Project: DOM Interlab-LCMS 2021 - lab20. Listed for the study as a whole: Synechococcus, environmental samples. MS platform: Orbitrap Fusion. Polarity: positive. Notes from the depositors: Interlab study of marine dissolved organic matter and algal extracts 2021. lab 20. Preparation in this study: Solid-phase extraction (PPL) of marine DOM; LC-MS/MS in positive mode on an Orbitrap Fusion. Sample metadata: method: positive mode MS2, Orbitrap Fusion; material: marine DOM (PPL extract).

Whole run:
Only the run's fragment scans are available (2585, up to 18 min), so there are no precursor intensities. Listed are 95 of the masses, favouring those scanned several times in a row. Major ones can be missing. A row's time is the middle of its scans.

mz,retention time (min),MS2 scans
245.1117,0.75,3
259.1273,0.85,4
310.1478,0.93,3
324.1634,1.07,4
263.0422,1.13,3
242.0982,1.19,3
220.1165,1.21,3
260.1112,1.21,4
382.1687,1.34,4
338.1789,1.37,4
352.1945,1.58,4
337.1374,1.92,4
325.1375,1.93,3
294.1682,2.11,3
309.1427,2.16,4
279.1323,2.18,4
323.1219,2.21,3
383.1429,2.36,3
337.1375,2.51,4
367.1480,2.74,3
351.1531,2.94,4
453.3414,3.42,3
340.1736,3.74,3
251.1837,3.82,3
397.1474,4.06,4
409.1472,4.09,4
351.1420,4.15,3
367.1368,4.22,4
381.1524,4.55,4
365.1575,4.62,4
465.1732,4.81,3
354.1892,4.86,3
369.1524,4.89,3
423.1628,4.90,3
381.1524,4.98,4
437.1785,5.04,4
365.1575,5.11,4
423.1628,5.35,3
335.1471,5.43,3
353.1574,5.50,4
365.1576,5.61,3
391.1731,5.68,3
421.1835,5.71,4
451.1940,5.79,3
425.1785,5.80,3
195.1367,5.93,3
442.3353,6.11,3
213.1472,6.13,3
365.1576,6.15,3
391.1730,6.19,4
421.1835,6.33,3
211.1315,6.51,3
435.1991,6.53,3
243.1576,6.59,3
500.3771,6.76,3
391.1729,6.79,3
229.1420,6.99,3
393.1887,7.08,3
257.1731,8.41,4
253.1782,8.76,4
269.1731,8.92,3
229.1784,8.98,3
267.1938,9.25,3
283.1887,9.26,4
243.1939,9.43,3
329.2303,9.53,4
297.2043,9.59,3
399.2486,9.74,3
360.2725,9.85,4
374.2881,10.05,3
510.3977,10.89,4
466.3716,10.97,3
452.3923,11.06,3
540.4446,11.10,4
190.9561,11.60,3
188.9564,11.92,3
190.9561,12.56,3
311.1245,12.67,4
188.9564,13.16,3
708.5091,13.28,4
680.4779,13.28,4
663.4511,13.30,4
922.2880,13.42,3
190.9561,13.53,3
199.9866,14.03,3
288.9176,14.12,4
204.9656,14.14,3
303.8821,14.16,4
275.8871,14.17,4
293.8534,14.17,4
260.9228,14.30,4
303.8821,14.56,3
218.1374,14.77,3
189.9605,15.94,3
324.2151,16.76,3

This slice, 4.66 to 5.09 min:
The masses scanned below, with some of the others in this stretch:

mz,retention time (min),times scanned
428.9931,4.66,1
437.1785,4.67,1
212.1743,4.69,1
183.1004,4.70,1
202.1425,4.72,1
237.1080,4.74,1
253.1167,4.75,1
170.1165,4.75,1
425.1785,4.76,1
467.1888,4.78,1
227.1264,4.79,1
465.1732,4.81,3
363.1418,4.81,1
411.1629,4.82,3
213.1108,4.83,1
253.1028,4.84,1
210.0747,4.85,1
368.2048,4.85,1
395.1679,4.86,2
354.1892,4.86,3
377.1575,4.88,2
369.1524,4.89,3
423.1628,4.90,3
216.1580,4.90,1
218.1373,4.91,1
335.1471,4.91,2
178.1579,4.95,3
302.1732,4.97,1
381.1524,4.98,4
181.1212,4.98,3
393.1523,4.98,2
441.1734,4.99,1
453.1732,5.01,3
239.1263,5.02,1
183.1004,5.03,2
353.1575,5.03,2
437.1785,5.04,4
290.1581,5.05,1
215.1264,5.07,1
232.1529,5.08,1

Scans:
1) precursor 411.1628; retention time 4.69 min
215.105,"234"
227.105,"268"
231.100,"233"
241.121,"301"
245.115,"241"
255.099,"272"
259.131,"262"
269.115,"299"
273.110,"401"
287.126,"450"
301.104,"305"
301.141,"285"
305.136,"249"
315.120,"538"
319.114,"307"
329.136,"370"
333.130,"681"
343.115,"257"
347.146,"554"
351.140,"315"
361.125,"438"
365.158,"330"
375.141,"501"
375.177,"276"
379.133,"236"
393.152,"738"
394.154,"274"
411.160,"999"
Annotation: C20H27O9+; most likely C20H26O9 as [M+H]+. No structure assigned.
Peak formulas, by exact mass: 411.160 = C20H27O9+ (precursor); 393.152 = C20H25O8+ loss of H2O; 375.141 = C20H23O7+ loss of 2 H2O; 365.158 = C19H25O7+ loss of CH2O2; 361.125 = C19H21O7+; 351.140 = C18H23O7+ loss of C2H4O2; 347.146 = C19H23O6+ loss of CH2O2 + H2O; 343.115 = C19H19O6+; 333.130 = C18H21O6+ loss of C2H6O3; 329.136 = C19H21O5+; 315.120 = C18H19O5+; 305.136 = C17H21O5+ loss of C3H6O4; 301.141 = C18H21O4+ loss of C2H6O5; 301.104 = C17H17O5+; 287.126 = C17H19O4+ loss of C3H8O5; 273.110 = C16H17O4+ loss of C4H10O5; 269.115 = C17H17O3+; 259.131 = C16H19O3+ loss of C4H8O6; 245.115 = C15H17O3+ loss of C5H10O6; 241.121 = C16H17O2+ loss of C4H10O7; 231.100 = C14H15O3+ loss of C6H12O6; 227.105 = C15H15O2+ loss of C5H12O7; 215.105 = C14H15O2+ loss of C6H12O7

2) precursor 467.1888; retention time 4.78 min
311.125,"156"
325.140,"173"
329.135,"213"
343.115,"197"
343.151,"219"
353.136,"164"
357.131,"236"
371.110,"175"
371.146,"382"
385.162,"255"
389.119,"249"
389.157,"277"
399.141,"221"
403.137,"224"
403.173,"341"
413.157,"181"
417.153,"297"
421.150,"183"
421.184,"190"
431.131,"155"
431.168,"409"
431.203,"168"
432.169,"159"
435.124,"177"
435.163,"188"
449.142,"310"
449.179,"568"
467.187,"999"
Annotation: C23H31O10+; most likely C23H30O10 as [M+H]+. No structure assigned.
Peak formulas, by exact mass: 467.187 = C23H31O10+ (precursor); 431.168 = C23H27O8+ loss of 2 H2O; 421.184 = C22H29O8+ loss of CH2O2; 413.157 = C23H25O7+ loss of 3 H2O; 403.173 = C22H27O7+ loss of CH2O2 + H2O; 399.141 = C22H23O7+; 389.157 = C21H25O7+ loss of C2H6O3; 389.119 = C20H21O8+; 385.162 = C22H25O6+; 371.146 = C21H23O6+; 371.110 = C20H19O7+; 357.131 = C20H21O6+; 353.136 = C21H21O5+; 343.151 = C20H23O5+ loss of C3H8O5; 329.135 = C19H21O5+ loss of C4H10O5; 325.140 = C20H21O4+

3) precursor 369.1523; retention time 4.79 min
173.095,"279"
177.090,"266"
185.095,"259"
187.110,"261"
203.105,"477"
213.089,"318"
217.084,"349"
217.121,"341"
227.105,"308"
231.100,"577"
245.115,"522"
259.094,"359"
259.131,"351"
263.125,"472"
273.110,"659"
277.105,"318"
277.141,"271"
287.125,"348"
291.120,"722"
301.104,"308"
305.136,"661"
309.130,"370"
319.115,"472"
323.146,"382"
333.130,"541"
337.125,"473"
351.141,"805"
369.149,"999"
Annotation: C18H25O8+; most likely C18H24O8 as [M+H]+. No structure assigned.
Peak formulas, by exact mass: 369.149 = C18H25O8+ (precursor); 351.141 = C18H23O7+ loss of H2O; 337.125 = C17H21O7+ loss of CH4O; 333.130 = C18H21O6+ loss of 2 H2O; 323.146 = C17H23O6+ loss of CH2O2; 319.115 = C17H19O6+; 309.130 = C16H21O6+ loss of C2H4O2; 305.136 = C17H21O5+ loss of CH2O2 + H2O; 301.104 = C17H17O5+; 291.120 = C16H19O5+ loss of C2H6O3; 287.125 = C17H19O4+; 277.141 = C16H21O4+ loss of C2H4O4; 277.105 = C15H17O5+ loss of C3H8O3; 273.110 = C16H17O4+; 263.125 = C15H19O4+ loss of C3H6O4; 259.131 = C16H19O3+ loss of C2H6O5; 259.094 = C15H15O4+; 245.115 = C15H17O3+ loss of C3H8O5; 231.100 = C14H15O3+ loss of C4H10O5; 227.105 = C15H15O2+; 217.121 = C14H17O2+ loss of C4H8O6; 217.084 = C13H13O3+ loss of C5H12O5; 203.105 = C13H15O2+ loss of C5H10O6; 187.110 = C13H15O+ loss of C5H10O7; 185.095 = C13H13O+ loss of C5H12O7; 177.090 = C11H13O2+ loss of C7H12O6; 173.095 = C12H13O+ loss of C6H12O7

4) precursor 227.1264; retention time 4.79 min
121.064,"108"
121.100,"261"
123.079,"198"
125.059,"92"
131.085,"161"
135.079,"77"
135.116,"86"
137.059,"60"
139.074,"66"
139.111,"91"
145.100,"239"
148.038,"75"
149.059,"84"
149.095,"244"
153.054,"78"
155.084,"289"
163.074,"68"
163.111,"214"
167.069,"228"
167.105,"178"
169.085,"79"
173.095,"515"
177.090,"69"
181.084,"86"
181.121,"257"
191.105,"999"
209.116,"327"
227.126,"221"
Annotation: The ion is C12H19O4+.
Peak formulas, by exact mass: 227.126 = C12H19O4+ (precursor); 209.116 = C12H17O3+ loss of H2O; 191.105 = C12H15O2+ loss of 2 H2O; 181.121 = C11H17O2+ loss of CH2O2; 181.084 = C10H13O3+ loss of C2H6O; 177.090 = C11H13O2+; 173.095 = C12H13O+ loss of 3 H2O; 169.085 = C9H13O3+ loss of C3H6O; 167.105 = C10H15O2+ loss of C2H4O2; 167.069 = C9H11O3+ loss of C3H8O; 163.111 = C11H15O+ loss of CH2O2 + H2O; 163.074 = C10H11O2+; 155.084 = C12H11+; 153.054 = C8H9O3+ loss of C4H10O; 149.095 = C10H13O+ loss of C2H6O3; 149.059 = C9H9O2+; 145.100 = C11H13+; 139.111 = C9H15O+ loss of C3H4O3; 139.074 = C8H11O2+ loss of C4H8O2; 137.059 = C8H9O2+ loss of C4H10O2; 135.116 = C10H15+ loss of C2H4O4; 135.079 = C9H11O+ loss of C3H8O3; 131.085 = C10H11+; 125.059 = C7H9O2+ loss of C5H10O2; 123.079 = C8H11O+ loss of C4H8O3; 121.100 = C9H13+ loss of C3H6O4; 121.064 = C8H9O+ loss of C4H10O3

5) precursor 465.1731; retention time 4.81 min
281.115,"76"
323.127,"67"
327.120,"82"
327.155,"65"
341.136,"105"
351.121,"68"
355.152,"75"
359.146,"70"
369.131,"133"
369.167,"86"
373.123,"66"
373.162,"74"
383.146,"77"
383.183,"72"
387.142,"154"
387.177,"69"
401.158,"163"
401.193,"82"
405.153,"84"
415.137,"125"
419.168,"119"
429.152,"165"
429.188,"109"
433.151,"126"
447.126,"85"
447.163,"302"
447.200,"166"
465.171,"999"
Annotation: C23H29O10+; most likely C23H28O10 as [M+H]+. No structure assigned.
Peak formulas, by exact mass: 465.171 = C23H29O10+ (precursor); 429.152 = C23H25O8+ loss of 2 H2O; 419.168 = C22H27O8+ loss of CH2O2; 387.177 = C22H27O6+ loss of CH2O4; 387.142 = C21H23O7+ loss of C2H6O3; 383.146 = C22H23O6+; 373.162 = C21H25O6+ loss of C2H4O4; 369.167 = C22H25O5+ loss of CH4O5; 369.131 = C21H21O6+; 359.146 = C20H23O6+ loss of C3H6O4; 355.152 = C21H23O5+ loss of C2H6O5; 351.121 = C21H19O5+; 341.136 = C20H21O5+ loss of C3H8O5; 327.120 = C19H19O5+ loss of C4H10O5; 281.115 = C18H17O3+ loss of C5H12O7

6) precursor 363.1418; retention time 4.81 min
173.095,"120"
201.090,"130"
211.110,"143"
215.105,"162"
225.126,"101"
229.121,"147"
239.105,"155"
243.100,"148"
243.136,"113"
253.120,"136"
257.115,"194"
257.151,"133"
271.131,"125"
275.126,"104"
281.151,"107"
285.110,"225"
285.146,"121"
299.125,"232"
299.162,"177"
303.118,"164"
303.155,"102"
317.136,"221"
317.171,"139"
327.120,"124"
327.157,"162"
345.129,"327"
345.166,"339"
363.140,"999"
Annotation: C19H23O7+; most likely C19H22O7 as [M+H]+. No structure assigned.
Peak formulas, by exact mass: 363.140 = C19H23O7+ (precursor); 327.120 = C19H19O5+ loss of 2 H2O; 317.136 = C18H21O5+ loss of CH2O2; 299.125 = C18H19O4+ loss of CH2O2 + H2O; 285.146 = C18H21O3+ loss of CH2O4; 285.110 = C17H17O4+ loss of C2H6O3; 275.126 = C16H19O4+ loss of C3H4O3; 271.131 = C17H19O3+ loss of C2H4O4; 257.151 = C17H21O2+ loss of C2H2O5; 257.115 = C16H17O3+ loss of C3H6O4; 253.120 = C17H17O2+ loss of C2H6O5; 243.136 = C16H19O2+ loss of C3H4O5; 243.100 = C15H15O3+ loss of C4H8O4; 239.105 = C16H15O2+ loss of C3H8O5; 229.121 = C15H17O2+ loss of C4H6O5; 225.126 = C16H17O+ loss of C3H6O6; 215.105 = C14H15O2+ loss of C5H8O5; 211.110 = C15H15O+ loss of C4H8O6; 201.090 = C13H13O2+ loss of C6H10O5; 173.095 = C12H13O+ loss of C7H10O6

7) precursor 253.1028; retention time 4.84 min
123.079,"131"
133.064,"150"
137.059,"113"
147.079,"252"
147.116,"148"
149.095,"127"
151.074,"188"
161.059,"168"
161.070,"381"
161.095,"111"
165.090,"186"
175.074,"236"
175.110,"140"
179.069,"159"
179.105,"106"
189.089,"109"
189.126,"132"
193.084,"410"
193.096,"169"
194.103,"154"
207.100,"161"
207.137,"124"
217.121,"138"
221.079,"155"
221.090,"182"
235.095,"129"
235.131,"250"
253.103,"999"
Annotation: Tentative composition C11H18NaO5+. The call may need more than this one scan.

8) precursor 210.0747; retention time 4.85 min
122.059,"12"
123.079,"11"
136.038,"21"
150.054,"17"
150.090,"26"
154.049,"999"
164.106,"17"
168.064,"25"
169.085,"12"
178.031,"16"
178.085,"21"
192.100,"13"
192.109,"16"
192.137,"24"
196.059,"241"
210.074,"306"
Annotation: C10H12NO4+; most likely C10H11NO4 as [M+H]+. No structure assigned.
Peak formulas, by exact mass: 210.074 = C10H12NO4+ (precursor); 196.059 = C9H10NO4+ loss of CH2; 154.049 = C7H8NO3+ loss of C3H4O

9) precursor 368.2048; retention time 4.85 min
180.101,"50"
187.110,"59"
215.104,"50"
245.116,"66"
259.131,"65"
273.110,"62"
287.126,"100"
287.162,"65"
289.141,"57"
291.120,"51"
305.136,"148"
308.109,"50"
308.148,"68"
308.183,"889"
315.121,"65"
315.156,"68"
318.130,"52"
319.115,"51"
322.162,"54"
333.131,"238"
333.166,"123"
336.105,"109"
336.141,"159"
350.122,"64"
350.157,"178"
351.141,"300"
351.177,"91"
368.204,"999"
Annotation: C19H30NO6+; most likely C19H29NO6 as [M+H]+. No structure assigned.
Peak formulas, by exact mass: 368.204 = C19H30NO6+ (precursor); 351.177 = C19H27O6+ loss of NH3; 333.166 = C19H25O5+ loss of H2O + NH3; 322.162 = C17H24NO5+ loss of C2H6O; 315.156 = C19H23O4+ loss of 2 H2O + NH3; 308.183 = C17H26NO4+ loss of C2H4O2; 305.136 = C17H21O5+; 291.120 = C16H19O5+; 289.141 = C17H21O4+; 287.162 = C18H23O3+; 287.126 = C17H19O4+; 273.110 = C16H17O4+; 259.131 = C16H19O3+; 187.110 = C13H15O+ loss of C6H15NO5; 180.101 = C10H14NO2+ loss of C9H16O4

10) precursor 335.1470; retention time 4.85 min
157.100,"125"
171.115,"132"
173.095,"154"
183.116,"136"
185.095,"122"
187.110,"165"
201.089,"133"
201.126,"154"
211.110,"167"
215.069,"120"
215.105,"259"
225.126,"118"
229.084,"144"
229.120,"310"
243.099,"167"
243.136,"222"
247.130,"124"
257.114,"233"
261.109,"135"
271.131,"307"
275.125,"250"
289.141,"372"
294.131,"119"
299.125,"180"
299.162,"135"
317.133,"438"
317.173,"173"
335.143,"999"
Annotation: Precursor loses 2 H2O to 299.125, CH2O2 to 289.141, CH2O2 + H2O to 271.131, C6H10O5 to 173.095. Fragments with one fitting formula: 171.115 C13H15+, 157.100 C12H13+.

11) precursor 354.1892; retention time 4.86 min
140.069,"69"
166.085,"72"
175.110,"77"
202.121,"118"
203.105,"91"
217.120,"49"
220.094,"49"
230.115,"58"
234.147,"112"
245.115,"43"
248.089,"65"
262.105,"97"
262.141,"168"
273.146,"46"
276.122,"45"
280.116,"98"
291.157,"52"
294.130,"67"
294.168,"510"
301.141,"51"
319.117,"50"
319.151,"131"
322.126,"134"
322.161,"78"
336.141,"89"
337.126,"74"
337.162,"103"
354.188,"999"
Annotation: The ion is C18H28NO6+. Likely class: Carboxylic acids and derivatives.
Peak formulas, by exact mass: 354.188 = C18H28NO6+ (precursor); 337.162 = C18H25O6+ loss of NH3; 322.161 = C17H24NO5+ loss of CH4O; 319.151 = C18H23O5+ loss of H2O + NH3; 301.141 = C18H21O4+ loss of 2 H2O + NH3; 294.168 = C16H24NO4+ loss of C2H4O2; 291.157 = C17H23O4+ loss of CH5NO2; 280.116 = C14H18NO5+ loss of C4H10O; 276.122 = C15H18NO4+; 273.146 = C17H21O3+; 262.141 = C15H20NO3+ loss of C3H8O3; 245.115 = C15H17O3+; 234.147 = C14H20NO2+ loss of C4H8O4; 220.094 = C12H14NO3+ loss of C6H14O3; 217.120 = C14H17O2+ loss of C4H11NO4; 203.105 = C13H15O2+ loss of C5H13NO4; 202.121 = C13H16NO+ loss of C5H12O5; 175.110 = C12H15O+ loss of C6H13NO5; 166.085 = C9H12NO2+ loss of C9H16O4; 140.069 = C7H10NO2+

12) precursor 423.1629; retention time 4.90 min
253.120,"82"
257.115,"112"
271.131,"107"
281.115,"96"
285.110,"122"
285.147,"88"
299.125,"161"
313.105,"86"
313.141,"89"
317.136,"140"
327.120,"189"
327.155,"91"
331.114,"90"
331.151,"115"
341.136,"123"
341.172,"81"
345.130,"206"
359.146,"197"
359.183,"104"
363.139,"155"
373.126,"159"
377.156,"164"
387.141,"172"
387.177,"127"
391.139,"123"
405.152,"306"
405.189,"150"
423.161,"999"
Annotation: C21H27O9+; most likely C21H26O9 as [M+H]+. No structure assigned.
Peak formulas, by exact mass: 423.161 = C21H27O9+ (precursor); 405.152 = C21H25O8+ loss of H2O; 387.141 = C21H23O7+ loss of 2 H2O; 377.156 = C20H25O7+ loss of CH2O2; 373.126 = C20H21O7+; 359.146 = C20H23O6+ loss of CH2O2 + H2O; 345.130 = C19H21O6+ loss of C2H6O3; 341.136 = C20H21O5+; 331.151 = C19H23O5+ loss of C2H4O4; 331.114 = C18H19O6+ loss of C3H8O3; 327.120 = C19H19O5+; 317.136 = C18H21O5+ loss of C3H6O4; 313.141 = C19H21O4+ loss of C2H6O5; 313.105 = C18H17O5+; 299.125 = C18H19O4+ loss of C3H8O5; 285.147 = C18H21O3+ loss of C3H6O6; 285.110 = C17H17O4+ loss of C4H10O5; 281.115 = C18H17O3+; 271.131 = C17H19O3+ loss of C4H8O6; 257.115 = C16H17O3+ loss of C5H10O6; 253.120 = C17H17O2+ loss of C4H10O7

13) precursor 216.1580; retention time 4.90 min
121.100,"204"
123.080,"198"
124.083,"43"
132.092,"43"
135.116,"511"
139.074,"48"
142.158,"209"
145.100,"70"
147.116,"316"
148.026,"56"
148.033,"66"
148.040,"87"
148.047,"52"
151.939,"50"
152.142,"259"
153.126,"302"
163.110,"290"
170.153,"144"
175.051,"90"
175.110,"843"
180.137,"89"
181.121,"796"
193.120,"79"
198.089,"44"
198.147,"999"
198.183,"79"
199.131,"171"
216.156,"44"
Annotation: C11H22NO3+; most likely C11H21NO3 as [M+H]+. No structure assigned.
Peak formulas, by exact mass: 216.156 = C11H22NO3+ (precursor); 199.131 = C11H19O3+ loss of NH3; 198.147 = C11H20NO2+ loss of H2O; 181.121 = C11H17O2+ loss of H2O + NH3; 180.137 = C11H18NO+ loss of 2 H2O; 170.153 = C10H20NO+ loss of CH2O2; 163.110 = C11H15O+ loss of 2 H2O + NH3; 153.126 = C10H17O+ loss of CH5NO2; 152.142 = C10H18N+ loss of CH2O2 + H2O; 145.100 = C11H13+; 142.158 = C9H20N+ loss of C2H2O3; 139.074 = C8H11O2+; 135.116 = C10H15+; 123.080 = C8H11O+; 121.100 = C9H13+

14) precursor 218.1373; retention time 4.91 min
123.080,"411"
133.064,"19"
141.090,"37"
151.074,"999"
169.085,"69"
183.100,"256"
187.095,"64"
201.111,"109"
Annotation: The ion is C10H20NO4+.
Peak formulas, by exact mass: 201.111 = C10H17O4+ loss of NH3; 187.095 = C9H15O4+ loss of CH5N; 183.100 = C10H15O3+ loss of H2O + NH3; 169.085 = C9H13O3+; 151.074 = C9H11O2+; 123.080 = C8H11O+

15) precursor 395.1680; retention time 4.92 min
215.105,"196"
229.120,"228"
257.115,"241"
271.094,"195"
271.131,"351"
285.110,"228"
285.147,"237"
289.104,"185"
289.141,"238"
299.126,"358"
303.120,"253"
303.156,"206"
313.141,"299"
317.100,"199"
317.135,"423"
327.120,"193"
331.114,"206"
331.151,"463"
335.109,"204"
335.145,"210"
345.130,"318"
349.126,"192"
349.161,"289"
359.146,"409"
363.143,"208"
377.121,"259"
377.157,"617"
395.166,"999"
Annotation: C20H27O8+; most likely C20H26O8 as [M+H]+. No structure assigned.
Peak formulas, by exact mass: 395.166 = C20H27O8+ (precursor); 377.157 = C20H25O7+ loss of H2O; 359.146 = C20H23O6+ loss of 2 H2O; 349.161 = C19H25O6+ loss of CH2O2; 349.126 = C18H21O7+ loss of C2H6O; 345.130 = C19H21O6+; 335.109 = C17H19O7+ loss of C3H8O; 331.151 = C19H23O5+ loss of CH2O2 + H2O; 331.114 = C18H19O6+; 327.120 = C19H19O5+; 317.135 = C18H21O5+ loss of C2H6O3; 317.100 = C17H17O6+; 313.141 = C19H21O4+; 303.156 = C18H23O4+ loss of C2H4O4; 303.120 = C17H19O5+ loss of C3H8O3; 299.126 = C18H19O4+; 289.141 = C17H21O4+ loss of C3H6O4; 289.104 = C16H17O5+ loss of C4H10O3; 285.147 = C18H21O3+ loss of C2H6O5; 285.110 = C17H17O4+; 271.131 = C17H19O3+ loss of C3H8O5; 257.115 = C16H17O3+ loss of C4H10O5; 229.120 = C15H17O2+ loss of C5H10O6; 215.105 = C14H15O2+ loss of C6H12O6

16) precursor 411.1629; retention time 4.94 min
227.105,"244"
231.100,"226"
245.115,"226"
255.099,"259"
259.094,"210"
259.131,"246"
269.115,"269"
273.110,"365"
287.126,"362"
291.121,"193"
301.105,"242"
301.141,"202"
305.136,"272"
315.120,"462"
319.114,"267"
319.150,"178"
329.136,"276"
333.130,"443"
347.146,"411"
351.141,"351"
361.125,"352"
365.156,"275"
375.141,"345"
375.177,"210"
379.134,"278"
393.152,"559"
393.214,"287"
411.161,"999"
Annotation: C20H27O9+; most likely C20H26O9 as [M+H]+. No structure assigned.
Peak formulas, by exact mass: 411.161 = C20H27O9+ (precursor); 393.152 = C20H25O8+ loss of H2O; 375.141 = C20H23O7+ loss of 2 H2O; 365.156 = C19H25O7+ loss of CH2O2; 361.125 = C19H21O7+; 351.141 = C18H23O7+ loss of C2H4O2; 347.146 = C19H23O6+ loss of CH2O2 + H2O; 333.130 = C18H21O6+ loss of C2H6O3; 329.136 = C19H21O5+; 315.120 = C18H19O5+; 305.136 = C17H21O5+ loss of C3H6O4; 301.141 = C18H21O4+ loss of C2H6O5; 301.105 = C17H17O5+; 291.121 = C16H19O5+ loss of C4H8O4; 287.126 = C17H19O4+ loss of C3H8O5; 273.110 = C16H17O4+ loss of C4H10O5; 269.115 = C17H17O3+; 259.131 = C16H19O3+ loss of C4H8O6; 259.094 = C15H15O4+ loss of C5H12O5; 245.115 = C15H17O3+ loss of C5H10O6; 231.100 = C14H15O3+ loss of C6H12O6; 227.105 = C15H15O2+ loss of C5H12O7

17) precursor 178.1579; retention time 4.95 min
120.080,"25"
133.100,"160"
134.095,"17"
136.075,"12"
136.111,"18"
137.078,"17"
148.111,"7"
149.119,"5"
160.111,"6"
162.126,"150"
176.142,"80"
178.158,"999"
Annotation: C12H20N+; most likely C12H19N as [M+H]+. No structure assigned. Likely class: Benzene and substituted derivatives.
Ranked candidates for C12H19N [M+H]+: 0.31 2,6-Diisopropylaniline, CC(C)c1cccc(C(C)C)c1N; 0.69 other
Peak formulas, by exact mass: 178.158 = C12H20N+ (precursor); 162.126 = C11H16N+ loss of CH4; 148.111 = C10H14N+ loss of C2H6; 136.111 = C9H14N+ loss of C3H6; 134.095 = C9H12N+ loss of C3H8; 133.100 = C10H13+ loss of C2H7N; 120.080 = C8H10N+ loss of C4H10

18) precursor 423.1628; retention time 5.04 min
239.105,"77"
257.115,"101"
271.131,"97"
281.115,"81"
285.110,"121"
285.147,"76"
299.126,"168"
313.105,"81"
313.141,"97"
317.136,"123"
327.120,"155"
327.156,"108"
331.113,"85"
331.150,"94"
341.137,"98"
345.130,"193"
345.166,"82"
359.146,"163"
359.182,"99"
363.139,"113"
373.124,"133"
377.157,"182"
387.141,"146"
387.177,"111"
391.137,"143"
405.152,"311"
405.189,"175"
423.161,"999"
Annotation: The ion is C21H27O9+.
Peak formulas, by exact mass: 423.161 = C21H27O9+ (precursor); 405.152 = C21H25O8+ loss of H2O; 387.141 = C21H23O7+ loss of 2 H2O; 377.157 = C20H25O7+ loss of CH2O2; 359.146 = C20H23O6+ loss of CH2O2 + H2O; 345.166 = C20H25O5+ loss of CH2O4; 345.130 = C19H21O6+ loss of C2H6O3; 341.137 = C20H21O5+; 331.150 = C19H23O5+ loss of C2H4O4; 327.156 = C20H23O4+ loss of CH4O5; 327.120 = C19H19O5+; 317.136 = C18H21O5+ loss of C3H6O4; 313.141 = C19H21O4+ loss of C2H6O5; 313.105 = C18H17O5+; 299.126 = C18H19O4+ loss of C3H8O5; 285.147 = C18H21O3+ loss of C3H6O6; 285.110 = C17H17O4+ loss of C4H10O5; 281.115 = C18H17O3+; 271.131 = C17H19O3+ loss of C4H8O6; 257.115 = C16H17O3+ loss of C5H10O6; 239.105 = C16H15O2+ loss of C5H12O7

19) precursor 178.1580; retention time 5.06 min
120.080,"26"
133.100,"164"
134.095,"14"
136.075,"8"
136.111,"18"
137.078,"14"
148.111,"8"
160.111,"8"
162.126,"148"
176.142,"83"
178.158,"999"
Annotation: C12H20N+; most likely C12H19N as [M+H]+. No structure assigned. Likely class: Benzene and substituted derivatives.
Ranked candidates for C12H19N [M+H]+: 0.31 2,6-Diisopropylaniline, CC(C)c1cccc(C(C)C)c1N; 0.69 other
Peak formulas, by exact mass: 178.158 = C12H20N+ (precursor); 162.126 = C11H16N+ loss of CH4; 148.111 = C10H14N+ loss of C2H6; 136.111 = C9H14N+ loss of C3H6; 134.095 = C9H12N+ loss of C3H8; 133.100 = C10H13+ loss of C2H7N; 120.080 = C8H10N+ loss of C4H10

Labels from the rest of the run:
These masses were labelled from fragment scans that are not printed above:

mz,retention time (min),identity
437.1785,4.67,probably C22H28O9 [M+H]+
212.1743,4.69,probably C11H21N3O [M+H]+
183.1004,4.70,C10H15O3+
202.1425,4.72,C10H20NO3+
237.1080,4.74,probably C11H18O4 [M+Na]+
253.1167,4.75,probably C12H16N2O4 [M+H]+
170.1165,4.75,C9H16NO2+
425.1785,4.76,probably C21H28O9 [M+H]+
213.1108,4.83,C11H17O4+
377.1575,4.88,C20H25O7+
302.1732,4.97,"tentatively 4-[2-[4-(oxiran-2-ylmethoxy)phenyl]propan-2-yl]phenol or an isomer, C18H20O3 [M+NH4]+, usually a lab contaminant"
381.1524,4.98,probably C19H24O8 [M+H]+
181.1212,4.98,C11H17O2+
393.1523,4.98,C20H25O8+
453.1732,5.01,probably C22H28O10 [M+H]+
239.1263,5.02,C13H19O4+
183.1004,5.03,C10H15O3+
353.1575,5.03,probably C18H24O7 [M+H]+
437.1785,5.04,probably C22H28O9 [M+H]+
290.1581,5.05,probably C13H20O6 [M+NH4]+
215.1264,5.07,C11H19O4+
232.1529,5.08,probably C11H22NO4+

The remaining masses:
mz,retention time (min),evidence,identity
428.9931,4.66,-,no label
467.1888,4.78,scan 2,probably C23H30O10 [M+H]+
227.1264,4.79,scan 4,C12H19O4+
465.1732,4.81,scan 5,probably C23H28O10 [M+H]+
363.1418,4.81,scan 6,probably C19H22O7 [M+H]+
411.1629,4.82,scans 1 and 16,probably C20H26O9 [M+H]+
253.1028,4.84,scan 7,tentatively C11H18NaO5+
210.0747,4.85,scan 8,probably C10H11NO4 [M+H]+
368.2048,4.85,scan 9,probably C19H29NO6 [M+H]+
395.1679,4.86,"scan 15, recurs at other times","probably C20H26O8 [M+H]+ (perhaps background, or a peak's tail)"
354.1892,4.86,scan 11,C18H28NO6+
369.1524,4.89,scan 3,probably C18H24O8 [M+H]+
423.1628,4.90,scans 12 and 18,probably C21H26O9 [M+H]+
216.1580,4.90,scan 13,probably C11H21NO3 [M+H]+
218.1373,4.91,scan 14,C10H20NO4+
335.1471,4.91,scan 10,no label
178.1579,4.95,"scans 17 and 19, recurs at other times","probably C12H19N [M+H]+ (perhaps background, or a peak's tail)"
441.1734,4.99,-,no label